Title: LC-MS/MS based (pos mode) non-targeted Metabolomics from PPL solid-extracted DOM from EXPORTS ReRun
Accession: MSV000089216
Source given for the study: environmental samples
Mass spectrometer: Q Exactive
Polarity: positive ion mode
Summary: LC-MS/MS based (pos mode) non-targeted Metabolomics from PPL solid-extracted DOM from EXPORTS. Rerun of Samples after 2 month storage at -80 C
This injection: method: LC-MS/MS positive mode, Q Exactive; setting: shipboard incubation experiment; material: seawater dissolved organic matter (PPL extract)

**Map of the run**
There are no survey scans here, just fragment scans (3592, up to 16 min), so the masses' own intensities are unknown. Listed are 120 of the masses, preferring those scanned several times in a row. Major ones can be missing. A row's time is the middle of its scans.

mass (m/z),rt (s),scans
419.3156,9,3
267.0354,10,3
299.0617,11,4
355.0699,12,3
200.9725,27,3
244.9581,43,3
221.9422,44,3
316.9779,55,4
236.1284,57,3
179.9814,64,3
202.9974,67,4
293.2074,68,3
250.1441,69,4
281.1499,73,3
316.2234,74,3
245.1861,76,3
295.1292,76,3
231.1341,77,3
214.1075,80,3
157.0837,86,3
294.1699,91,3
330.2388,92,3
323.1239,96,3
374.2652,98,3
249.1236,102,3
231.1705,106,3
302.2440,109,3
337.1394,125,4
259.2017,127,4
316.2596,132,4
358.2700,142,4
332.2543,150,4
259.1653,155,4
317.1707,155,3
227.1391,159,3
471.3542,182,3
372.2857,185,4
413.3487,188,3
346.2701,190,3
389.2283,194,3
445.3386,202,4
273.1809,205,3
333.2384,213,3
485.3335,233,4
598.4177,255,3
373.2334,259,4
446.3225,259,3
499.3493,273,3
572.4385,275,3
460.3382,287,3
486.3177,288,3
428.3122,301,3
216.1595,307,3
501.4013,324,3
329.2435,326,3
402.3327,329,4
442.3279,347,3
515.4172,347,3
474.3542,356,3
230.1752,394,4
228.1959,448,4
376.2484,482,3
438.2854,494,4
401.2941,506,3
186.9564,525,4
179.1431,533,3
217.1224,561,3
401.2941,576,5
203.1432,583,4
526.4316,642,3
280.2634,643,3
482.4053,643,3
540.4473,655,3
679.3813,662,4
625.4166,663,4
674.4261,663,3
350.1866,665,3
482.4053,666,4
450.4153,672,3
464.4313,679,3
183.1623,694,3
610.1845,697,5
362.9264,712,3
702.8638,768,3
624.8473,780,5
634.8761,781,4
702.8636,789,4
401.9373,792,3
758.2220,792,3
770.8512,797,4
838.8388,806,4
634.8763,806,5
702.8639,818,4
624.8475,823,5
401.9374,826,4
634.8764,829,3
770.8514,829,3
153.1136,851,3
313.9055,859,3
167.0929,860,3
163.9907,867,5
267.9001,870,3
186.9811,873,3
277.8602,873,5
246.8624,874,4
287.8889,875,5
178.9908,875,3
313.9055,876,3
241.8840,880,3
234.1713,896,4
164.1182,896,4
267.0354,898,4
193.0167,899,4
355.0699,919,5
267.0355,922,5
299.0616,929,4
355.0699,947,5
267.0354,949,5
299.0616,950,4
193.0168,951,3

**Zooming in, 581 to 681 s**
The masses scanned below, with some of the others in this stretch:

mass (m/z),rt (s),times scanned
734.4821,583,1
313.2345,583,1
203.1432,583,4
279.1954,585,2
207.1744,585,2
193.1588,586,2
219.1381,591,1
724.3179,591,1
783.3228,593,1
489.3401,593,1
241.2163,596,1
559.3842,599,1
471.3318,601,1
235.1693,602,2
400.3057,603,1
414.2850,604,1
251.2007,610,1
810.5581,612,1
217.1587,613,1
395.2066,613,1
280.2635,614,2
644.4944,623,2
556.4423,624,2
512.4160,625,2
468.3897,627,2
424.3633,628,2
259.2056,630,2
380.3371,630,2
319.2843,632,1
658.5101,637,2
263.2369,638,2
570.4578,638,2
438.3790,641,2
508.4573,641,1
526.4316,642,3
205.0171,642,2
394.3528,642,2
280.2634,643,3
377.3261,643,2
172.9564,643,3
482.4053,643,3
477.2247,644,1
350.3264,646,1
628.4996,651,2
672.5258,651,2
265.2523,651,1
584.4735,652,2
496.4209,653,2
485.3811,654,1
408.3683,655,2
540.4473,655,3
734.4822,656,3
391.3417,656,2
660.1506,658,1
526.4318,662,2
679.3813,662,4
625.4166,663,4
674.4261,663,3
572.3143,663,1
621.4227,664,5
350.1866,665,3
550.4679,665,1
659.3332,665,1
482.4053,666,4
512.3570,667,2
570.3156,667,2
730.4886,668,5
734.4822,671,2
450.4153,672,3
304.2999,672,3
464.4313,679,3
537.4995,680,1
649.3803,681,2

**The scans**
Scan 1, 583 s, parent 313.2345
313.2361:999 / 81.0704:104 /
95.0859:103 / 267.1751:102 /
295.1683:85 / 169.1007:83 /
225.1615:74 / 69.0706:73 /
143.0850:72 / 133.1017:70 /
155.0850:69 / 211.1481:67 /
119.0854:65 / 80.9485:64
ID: Ion formula probably C16H34NaO4+. Another ion of the same compound would help confirm this.

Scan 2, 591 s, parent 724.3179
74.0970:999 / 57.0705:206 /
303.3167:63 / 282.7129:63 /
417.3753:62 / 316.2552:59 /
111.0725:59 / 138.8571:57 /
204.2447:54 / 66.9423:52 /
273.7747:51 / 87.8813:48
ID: Fragments with one fitting formula: 74.0970 C4H12N+, 57.0705 C4H9+. Tentative formulas, best first: C35H50NO15+, score 0.16. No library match.

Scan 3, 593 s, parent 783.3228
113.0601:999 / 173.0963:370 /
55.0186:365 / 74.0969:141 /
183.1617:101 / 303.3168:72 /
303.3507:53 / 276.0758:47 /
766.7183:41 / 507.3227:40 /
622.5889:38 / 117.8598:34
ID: Fragments with one fitting formula: 113.0601 C6H9O2+, 74.0969 C4H12N+. No formula scored well. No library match.

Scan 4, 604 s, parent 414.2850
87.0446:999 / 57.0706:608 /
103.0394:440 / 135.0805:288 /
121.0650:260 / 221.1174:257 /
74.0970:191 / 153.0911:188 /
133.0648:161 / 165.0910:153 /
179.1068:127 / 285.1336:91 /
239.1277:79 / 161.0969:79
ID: C22H40NO6+; most likely C22H36O6 as [M+NH4]+. No structure assigned. Estimated probability 0.84.
Peaks:
  57.0706 C4H9+
  87.0446 C4H7O2+
  103.0394 C4H7O3+
  121.0650 C8H9O+
  133.0648 C9H9O+
  135.0805 C9H11O+
  153.0911 C9H13O2+
  161.0969 C11H13O+
  165.0910 C10H13O2+
  179.1068 C11H15O2+
  221.1174 C13H17O3+
  239.1277 C13H19O4+
  285.1336 C14H21O6+
Chance of each structure for C22H36O6 [M+NH4]+:
  CC(C)(C)CC(C)(C)c1ccc(OCCOCCOCCOCC(=O)O)cc1 (in silico) (0.11)
  2-[2-[2-[2-(4-octylphenoxy)ethoxy]ethoxy]ethoxy]acetic acid, CCCCCCCCc1ccc(OCCOCCOCCOCC(=O)O)cc1 (0.08)
  CCCCCC(C)(C)c1ccc(OCCOCCOCCOCC(=O)O)cc1 (0.05)
  something else (0.76)

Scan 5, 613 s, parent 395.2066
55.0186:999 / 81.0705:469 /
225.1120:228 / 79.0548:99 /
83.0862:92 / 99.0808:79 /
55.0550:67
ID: Ion formula probably C21H31O7+. Estimated probability 0.85.
Peaks:
  55.0186 C3H3O+
  55.0550 C4H7+
  79.0548 C6H7+
  81.0705 C6H9+
  83.0862 C6H11+
  99.0808 C6H11O+
  225.1120 C12H17O4+

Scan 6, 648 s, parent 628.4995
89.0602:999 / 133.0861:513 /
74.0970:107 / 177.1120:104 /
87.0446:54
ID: Tentatively CCCCCCCCCCCCCCOCCOCCOCCOCCOCCOCCOCCOCCOCCO or a related isomer (C32H66O10, [M+NH4]+). Estimated probability 0.65. Likely class: Organooxygen compounds.
Peaks:
  87.0446 C4H7O2+
  89.0602 C4H9O2+
  133.0861 C6H13O3+
  177.1120 C8H17O4+

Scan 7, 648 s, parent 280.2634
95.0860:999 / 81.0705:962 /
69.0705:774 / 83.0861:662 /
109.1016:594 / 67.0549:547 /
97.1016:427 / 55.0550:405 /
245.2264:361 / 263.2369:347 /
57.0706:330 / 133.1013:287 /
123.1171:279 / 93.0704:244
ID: Tentatively the lipid FA 18:2 amide (C18H33NO, [M+H]+). Estimated probability 0.66.
Peaks:
  55.0550 C4H7+
  57.0706 C4H9+
  67.0549 C5H7+
  69.0705 C5H9+
  81.0705 C6H9+
  83.0861 C6H11+
  93.0704 C7H9+
  95.0860 C7H11+
  97.1016 C7H13+
  109.1016 C8H13+
  123.1171 C9H15+
  133.1013 C10H13+
  245.2264 C18H29+ (loss of H2O + NH3)
  263.2369 C18H31O+ (loss of NH3)

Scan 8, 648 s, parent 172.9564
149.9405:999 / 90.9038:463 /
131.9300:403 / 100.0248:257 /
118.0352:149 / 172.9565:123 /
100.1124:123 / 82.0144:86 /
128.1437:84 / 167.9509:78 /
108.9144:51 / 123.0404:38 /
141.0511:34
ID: Reads as inorganic or metal-containing ion. Estimated probability 0.80.

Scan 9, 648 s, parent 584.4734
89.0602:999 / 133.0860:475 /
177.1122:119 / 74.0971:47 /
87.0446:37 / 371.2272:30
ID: Tentatively CCCCCCCCCCCCCCOCCOCCOCCOCCOCCOCCOCCOCCO or a related isomer (C30H62O9, [M+NH4]+). Estimated probability 0.60. Likely class: Organooxygen compounds.
Peaks:
  89.0602 C4H9O2+
  133.0860 C6H13O3+
  177.1122 C8H17O4+

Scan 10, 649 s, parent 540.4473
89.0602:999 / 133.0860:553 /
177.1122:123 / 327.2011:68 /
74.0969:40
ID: Tentatively CCCCCCCCCCCCCCOCCOCCOCCOCCOCCOCCOCCO or a related isomer (C28H58O8, [M+NH4]+). Estimated probability 0.60. Likely class: Organooxygen compounds.
Peaks:
  327.2011 C14H31O8+

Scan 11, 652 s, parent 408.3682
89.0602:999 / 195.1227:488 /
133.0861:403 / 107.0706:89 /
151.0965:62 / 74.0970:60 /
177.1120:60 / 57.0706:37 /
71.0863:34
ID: Tentatively 2-[2-[2-(2-tetradecoxyethoxy)ethoxy]ethoxy]ethanol, CCCCCCCCCCCCCCOCCOCCOCCOCCO or a related isomer (C22H46O5, [M+NH4]+). Estimated probability 0.65. Likely class: Organooxygen compounds.
Peaks:
  107.0706 C4H11O3+
  151.0965 C6H15O4+
  195.1227 C8H19O5+

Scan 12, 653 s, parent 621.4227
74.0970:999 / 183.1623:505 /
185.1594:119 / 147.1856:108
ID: Fragments with one fitting formula: 74.0970 C4H12N+. Tentative formulas, best first: C33H57N4O7+, score 0.10. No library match.

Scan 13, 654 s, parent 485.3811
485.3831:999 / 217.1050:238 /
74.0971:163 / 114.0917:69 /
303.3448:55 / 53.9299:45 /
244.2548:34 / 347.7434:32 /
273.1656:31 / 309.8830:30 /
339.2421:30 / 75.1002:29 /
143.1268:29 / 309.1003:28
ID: Ion formula probably C26H54NaO6+. Another ion of the same compound would help confirm this.

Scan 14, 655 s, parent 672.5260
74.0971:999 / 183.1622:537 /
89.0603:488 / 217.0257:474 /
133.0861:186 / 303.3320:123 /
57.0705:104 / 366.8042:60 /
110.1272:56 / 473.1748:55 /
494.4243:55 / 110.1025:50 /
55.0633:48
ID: Ion formula probably C34H74NO11+. Estimated probability 0.76.
Peaks:
  57.0705 C4H9+
  89.0603 C4H9O2+
  133.0861 C6H13O3+

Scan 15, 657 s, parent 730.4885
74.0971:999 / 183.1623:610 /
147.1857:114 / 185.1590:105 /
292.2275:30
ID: Fragments with one fitting formula: 74.0971 C4H12N+. Tentative formulas, best first: C42H68NO9+, score 0.70. Top candidate: [M+H]+ of C42H67NO9. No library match.

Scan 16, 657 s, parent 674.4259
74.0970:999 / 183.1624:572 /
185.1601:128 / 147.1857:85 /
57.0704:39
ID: Fragments with one fitting formula: 74.0970 C4H12N+. Tentative formulas, best first: C38H60NO9+, score 0.42. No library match.

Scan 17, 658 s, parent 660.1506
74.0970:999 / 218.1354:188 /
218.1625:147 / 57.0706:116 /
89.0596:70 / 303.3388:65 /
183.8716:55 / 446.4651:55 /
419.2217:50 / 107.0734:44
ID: Fragments with one fitting formula: 89.0596 C4H9O2+, 74.0970 C4H12N+, 57.0706 C4H9+. No formula scored well. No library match.

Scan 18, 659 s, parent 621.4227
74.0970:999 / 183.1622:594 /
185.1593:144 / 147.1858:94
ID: Fragments with one fitting formula: 74.0970 C4H12N+. Tentative formulas, best first: C33H57N4O7+, score 0.08. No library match.

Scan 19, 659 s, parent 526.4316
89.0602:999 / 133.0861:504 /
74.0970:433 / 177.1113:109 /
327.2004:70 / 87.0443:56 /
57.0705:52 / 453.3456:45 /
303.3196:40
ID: Ion formula probably C27H60NO8+. Estimated probability 0.62. Likely class: Organooxygen compounds.
Peaks:
  57.0705 C4H9+
  87.0443 C4H7O2+

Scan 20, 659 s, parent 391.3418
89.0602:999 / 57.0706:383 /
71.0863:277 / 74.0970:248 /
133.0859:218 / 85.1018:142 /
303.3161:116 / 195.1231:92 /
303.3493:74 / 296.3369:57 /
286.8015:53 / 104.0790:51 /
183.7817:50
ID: Appears at about the same time as scan 11, and together they fit one molecule, C22H46O5, as [M+NH4]+ there and [M+H]+ here. Tentatively 2-[2-[2-(2-tetradecoxyethoxy)ethoxy]ethoxy]ethanol, CCCCCCCCCCCCCCOCCOCCOCCOCCO or a related isomer (C22H46O5, [M+H]+). Estimated probability 0.63. Likely class: Organooxygen compounds.
Peaks:
  57.0706 C4H9+
  71.0863 C5H11+
  85.1018 C6H13+
  195.1231 C8H19O5+

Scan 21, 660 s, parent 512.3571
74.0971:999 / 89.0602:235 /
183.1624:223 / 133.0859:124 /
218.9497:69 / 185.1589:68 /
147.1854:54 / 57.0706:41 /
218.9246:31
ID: Fragments with one fitting formula: 133.0859 C6H13O3+, 89.0602 C4H9O2+, 74.0971 C4H12N+. Possible markers: 89.0602 (polyethylene glycol unit). Tentative formulas, best first: C28H50NO7+, score 0.27. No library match.

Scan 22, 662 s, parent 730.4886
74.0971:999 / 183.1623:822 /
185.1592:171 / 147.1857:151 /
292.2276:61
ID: Tentative formulas, best first: C42H68NO9+, score 0.60. Top candidate: [M+H]+ of C42H67NO9. If C42H68NO9+: assigned ions: 292.2276 C18H30NO2+, 74.0971 C4H12N+. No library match.

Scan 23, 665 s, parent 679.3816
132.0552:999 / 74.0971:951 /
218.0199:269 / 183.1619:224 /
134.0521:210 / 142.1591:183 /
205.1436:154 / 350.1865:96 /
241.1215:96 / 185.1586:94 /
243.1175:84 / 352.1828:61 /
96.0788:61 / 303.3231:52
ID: Fragments with one fitting formula: 142.1591 C9H20N+, 74.0971 C4H12N+. No formula scored well. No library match.

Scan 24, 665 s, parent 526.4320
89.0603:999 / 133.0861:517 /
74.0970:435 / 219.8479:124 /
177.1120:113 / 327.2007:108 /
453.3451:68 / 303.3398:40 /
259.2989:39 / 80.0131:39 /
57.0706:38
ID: Ion formula probably C27H60NO8+. Estimated probability 0.62. Likely class: Organooxygen compounds.

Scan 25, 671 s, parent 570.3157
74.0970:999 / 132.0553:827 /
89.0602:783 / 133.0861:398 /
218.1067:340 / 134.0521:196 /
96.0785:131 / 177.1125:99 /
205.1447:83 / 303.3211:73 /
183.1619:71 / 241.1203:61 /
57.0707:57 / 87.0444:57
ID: Fragments with one fitting formula: 133.0861 C6H13O3+, 89.0602 C4H9O2+, 87.0444 C4H7O2+, 74.0970 C4H12N+. Possible markers: 133.0861 (polyethylene glycol unit), 89.0602 (polyethylene glycol unit). Tentative formulas, best first: C27H50NNaO8P+, score 0.49. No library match.

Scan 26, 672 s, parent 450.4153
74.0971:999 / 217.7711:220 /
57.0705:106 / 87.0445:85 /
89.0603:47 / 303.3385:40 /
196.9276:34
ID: Fragments with one fitting formula: 87.0445 C4H7O2+, 74.0971 C4H12N+, 57.0705 C4H9+. No formula scored well. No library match.

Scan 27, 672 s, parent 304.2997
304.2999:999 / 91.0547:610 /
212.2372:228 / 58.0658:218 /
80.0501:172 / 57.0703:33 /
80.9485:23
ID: Ion formula C21H38N+; adduct and structure open. Estimated probability 1.00.
Peaks:
  57.0703 C4H9+
  58.0658 C3H8N+
  80.0501 C5H6N+
  91.0547 C7H7+
  212.2372 C14H30N+ (loss of C7H8)
  304.2999 precursor

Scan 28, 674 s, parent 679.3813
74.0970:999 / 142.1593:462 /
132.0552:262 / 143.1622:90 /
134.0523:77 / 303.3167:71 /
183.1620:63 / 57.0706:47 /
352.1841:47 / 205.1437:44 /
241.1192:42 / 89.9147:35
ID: Fragments with one fitting formula: 142.1593 C9H20N+, 74.0970 C4H12N+. No formula scored well. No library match.

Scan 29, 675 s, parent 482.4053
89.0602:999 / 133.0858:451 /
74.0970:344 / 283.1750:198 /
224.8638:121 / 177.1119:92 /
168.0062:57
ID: Ion formula C25H56NO7+; adduct and structure open. Estimated probability 0.95. Likely class: Organooxygen compounds.
Peaks:
  283.1750 C12H27O7+

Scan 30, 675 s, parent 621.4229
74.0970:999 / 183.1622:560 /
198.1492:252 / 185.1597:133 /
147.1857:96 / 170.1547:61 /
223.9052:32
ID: Fragments with one fitting formula: 170.1547 C10H20NO+, 74.0970 C4H12N+. No formula scored well. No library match.

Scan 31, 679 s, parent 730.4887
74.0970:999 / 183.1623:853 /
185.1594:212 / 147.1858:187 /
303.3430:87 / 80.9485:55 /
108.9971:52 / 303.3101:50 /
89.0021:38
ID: Fragments with one fitting formula: 74.0970 C4H12N+. Tentative formulas, best first: C42H68NO9+, score 0.41. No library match.

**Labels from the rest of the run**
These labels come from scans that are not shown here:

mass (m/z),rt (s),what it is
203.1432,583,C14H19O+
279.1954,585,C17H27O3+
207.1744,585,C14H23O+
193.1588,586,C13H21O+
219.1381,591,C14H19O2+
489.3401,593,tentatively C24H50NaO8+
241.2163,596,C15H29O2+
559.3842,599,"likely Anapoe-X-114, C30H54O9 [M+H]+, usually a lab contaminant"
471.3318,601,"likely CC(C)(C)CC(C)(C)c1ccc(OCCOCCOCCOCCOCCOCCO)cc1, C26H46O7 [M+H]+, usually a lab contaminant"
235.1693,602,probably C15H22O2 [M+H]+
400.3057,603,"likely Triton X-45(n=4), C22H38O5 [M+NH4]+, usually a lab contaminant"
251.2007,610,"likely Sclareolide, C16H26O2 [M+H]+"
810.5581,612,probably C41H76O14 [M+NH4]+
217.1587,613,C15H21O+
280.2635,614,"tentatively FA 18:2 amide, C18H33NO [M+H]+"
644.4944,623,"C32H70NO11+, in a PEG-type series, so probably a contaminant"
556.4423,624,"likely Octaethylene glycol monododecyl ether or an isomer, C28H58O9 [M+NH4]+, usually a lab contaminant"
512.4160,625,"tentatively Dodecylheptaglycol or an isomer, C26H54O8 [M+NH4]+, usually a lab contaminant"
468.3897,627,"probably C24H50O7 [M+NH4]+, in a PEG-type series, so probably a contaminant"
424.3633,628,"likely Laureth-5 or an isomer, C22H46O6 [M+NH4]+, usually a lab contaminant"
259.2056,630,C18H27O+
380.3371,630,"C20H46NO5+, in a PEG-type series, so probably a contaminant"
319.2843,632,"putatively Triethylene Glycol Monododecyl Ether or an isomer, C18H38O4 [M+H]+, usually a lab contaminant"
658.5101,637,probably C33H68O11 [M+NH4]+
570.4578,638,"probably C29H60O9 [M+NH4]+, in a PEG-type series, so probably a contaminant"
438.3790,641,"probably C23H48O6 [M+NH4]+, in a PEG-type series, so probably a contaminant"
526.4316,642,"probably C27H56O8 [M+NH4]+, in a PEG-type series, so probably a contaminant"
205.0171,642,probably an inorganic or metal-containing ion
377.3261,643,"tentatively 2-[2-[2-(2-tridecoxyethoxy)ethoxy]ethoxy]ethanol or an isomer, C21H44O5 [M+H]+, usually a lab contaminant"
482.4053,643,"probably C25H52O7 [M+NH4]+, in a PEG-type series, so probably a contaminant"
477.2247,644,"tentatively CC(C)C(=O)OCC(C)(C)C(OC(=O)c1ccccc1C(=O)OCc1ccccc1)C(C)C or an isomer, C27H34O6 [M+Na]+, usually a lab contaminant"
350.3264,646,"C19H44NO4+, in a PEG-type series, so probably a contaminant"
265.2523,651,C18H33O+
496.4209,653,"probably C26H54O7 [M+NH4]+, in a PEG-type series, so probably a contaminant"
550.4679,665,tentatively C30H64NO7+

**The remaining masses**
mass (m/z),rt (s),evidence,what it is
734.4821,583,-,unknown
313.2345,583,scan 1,tentatively C16H34NaO4+
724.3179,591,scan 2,unknown
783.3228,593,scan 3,unknown
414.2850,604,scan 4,probably C22H36O6 [M+NH4]+
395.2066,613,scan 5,tentatively C21H31O7+
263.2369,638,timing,probably [M+H-NH3]+ of the molecule that gives 280.2634 (tentatively FA 18:2 amide)
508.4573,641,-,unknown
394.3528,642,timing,"probably [M+NH4]+ of the molecule that gives 377.3261 (C21H44O5), usually a lab contaminant"
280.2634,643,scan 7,"tentatively FA 18:2 amide, C18H33NO [M+H]+"
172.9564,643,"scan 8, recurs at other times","probably an inorganic or metal-containing ion (perhaps background, or a peak's tail)"
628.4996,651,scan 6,"tentatively CCCCCCCCCCCCCCOCCOCCOCCOCCOCCOCCOCCOCCOCCO or an isomer, C32H66O10 [M+NH4]+, usually a lab contaminant"
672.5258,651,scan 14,"tentatively C34H74NO11+, in a PEG-type series, so probably a contaminant"
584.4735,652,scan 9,"tentatively CCCCCCCCCCCCCCOCCOCCOCCOCCOCCOCCOCCOCCO or an isomer, C30H62O9 [M+NH4]+, usually a lab contaminant"
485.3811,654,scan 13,tentatively C26H54NaO6+
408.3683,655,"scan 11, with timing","probably [M+NH4]+ of the molecule that gives 391.3417 (C22H46O5), usually a lab contaminant"
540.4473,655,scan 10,"tentatively CCCCCCCCCCCCCCOCCOCCOCCOCCOCCOCCOCCO or an isomer, C28H58O8 [M+NH4]+, usually a lab contaminant"
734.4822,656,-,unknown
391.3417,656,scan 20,"tentatively 2-[2-[2-(2-tetradecoxyethoxy)ethoxy]ethoxy]ethanol or an isomer, C22H46O5 [M+H]+, usually a lab contaminant"
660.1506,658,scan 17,unknown
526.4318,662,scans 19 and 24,"tentatively C27H60NO8+, in a PEG-type series, so probably a contaminant"
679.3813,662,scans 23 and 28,unknown
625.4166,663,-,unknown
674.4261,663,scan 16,unknown
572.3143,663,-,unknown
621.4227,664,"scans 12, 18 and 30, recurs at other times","unknown (perhaps background, or a peak's tail)"
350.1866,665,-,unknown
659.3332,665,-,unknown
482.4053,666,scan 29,"C25H56NO7+, in a PEG-type series, so probably a contaminant"
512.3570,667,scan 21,unknown
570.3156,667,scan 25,unknown
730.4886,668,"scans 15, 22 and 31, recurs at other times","unknown (perhaps background, or a peak's tail)"
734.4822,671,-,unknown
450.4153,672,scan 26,unknown
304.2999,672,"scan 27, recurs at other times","C21H38N+ (perhaps background, or a peak's tail)"
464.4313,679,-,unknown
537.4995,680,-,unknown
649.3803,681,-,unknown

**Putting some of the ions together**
- At 643 s, 2 masses probably come from one molecule, tentatively FA 18:2 amide (C18H33NO): 280.2634 [M+H]+ and 263.2369 [M+H-NH3]+.
- At 643 s, 2 masses probably come from one molecule, tentatively 2-[2-[2-(2-tridecoxyethoxy)ethoxy]ethoxy]ethanol or an isomer (C21H44O5), usually a lab contaminant: 377.3261 [M+H]+ and 394.3528 [M+NH4]+.
- At 656 s, 2 masses probably come from one molecule, tentatively 2-[2-[2-(2-tetradecoxyethoxy)ethoxy]ethoxy]ethanol or an isomer (C22H46O5), usually a lab contaminant: 391.3417 [M+H]+ and 408.3683 [M+NH4]+.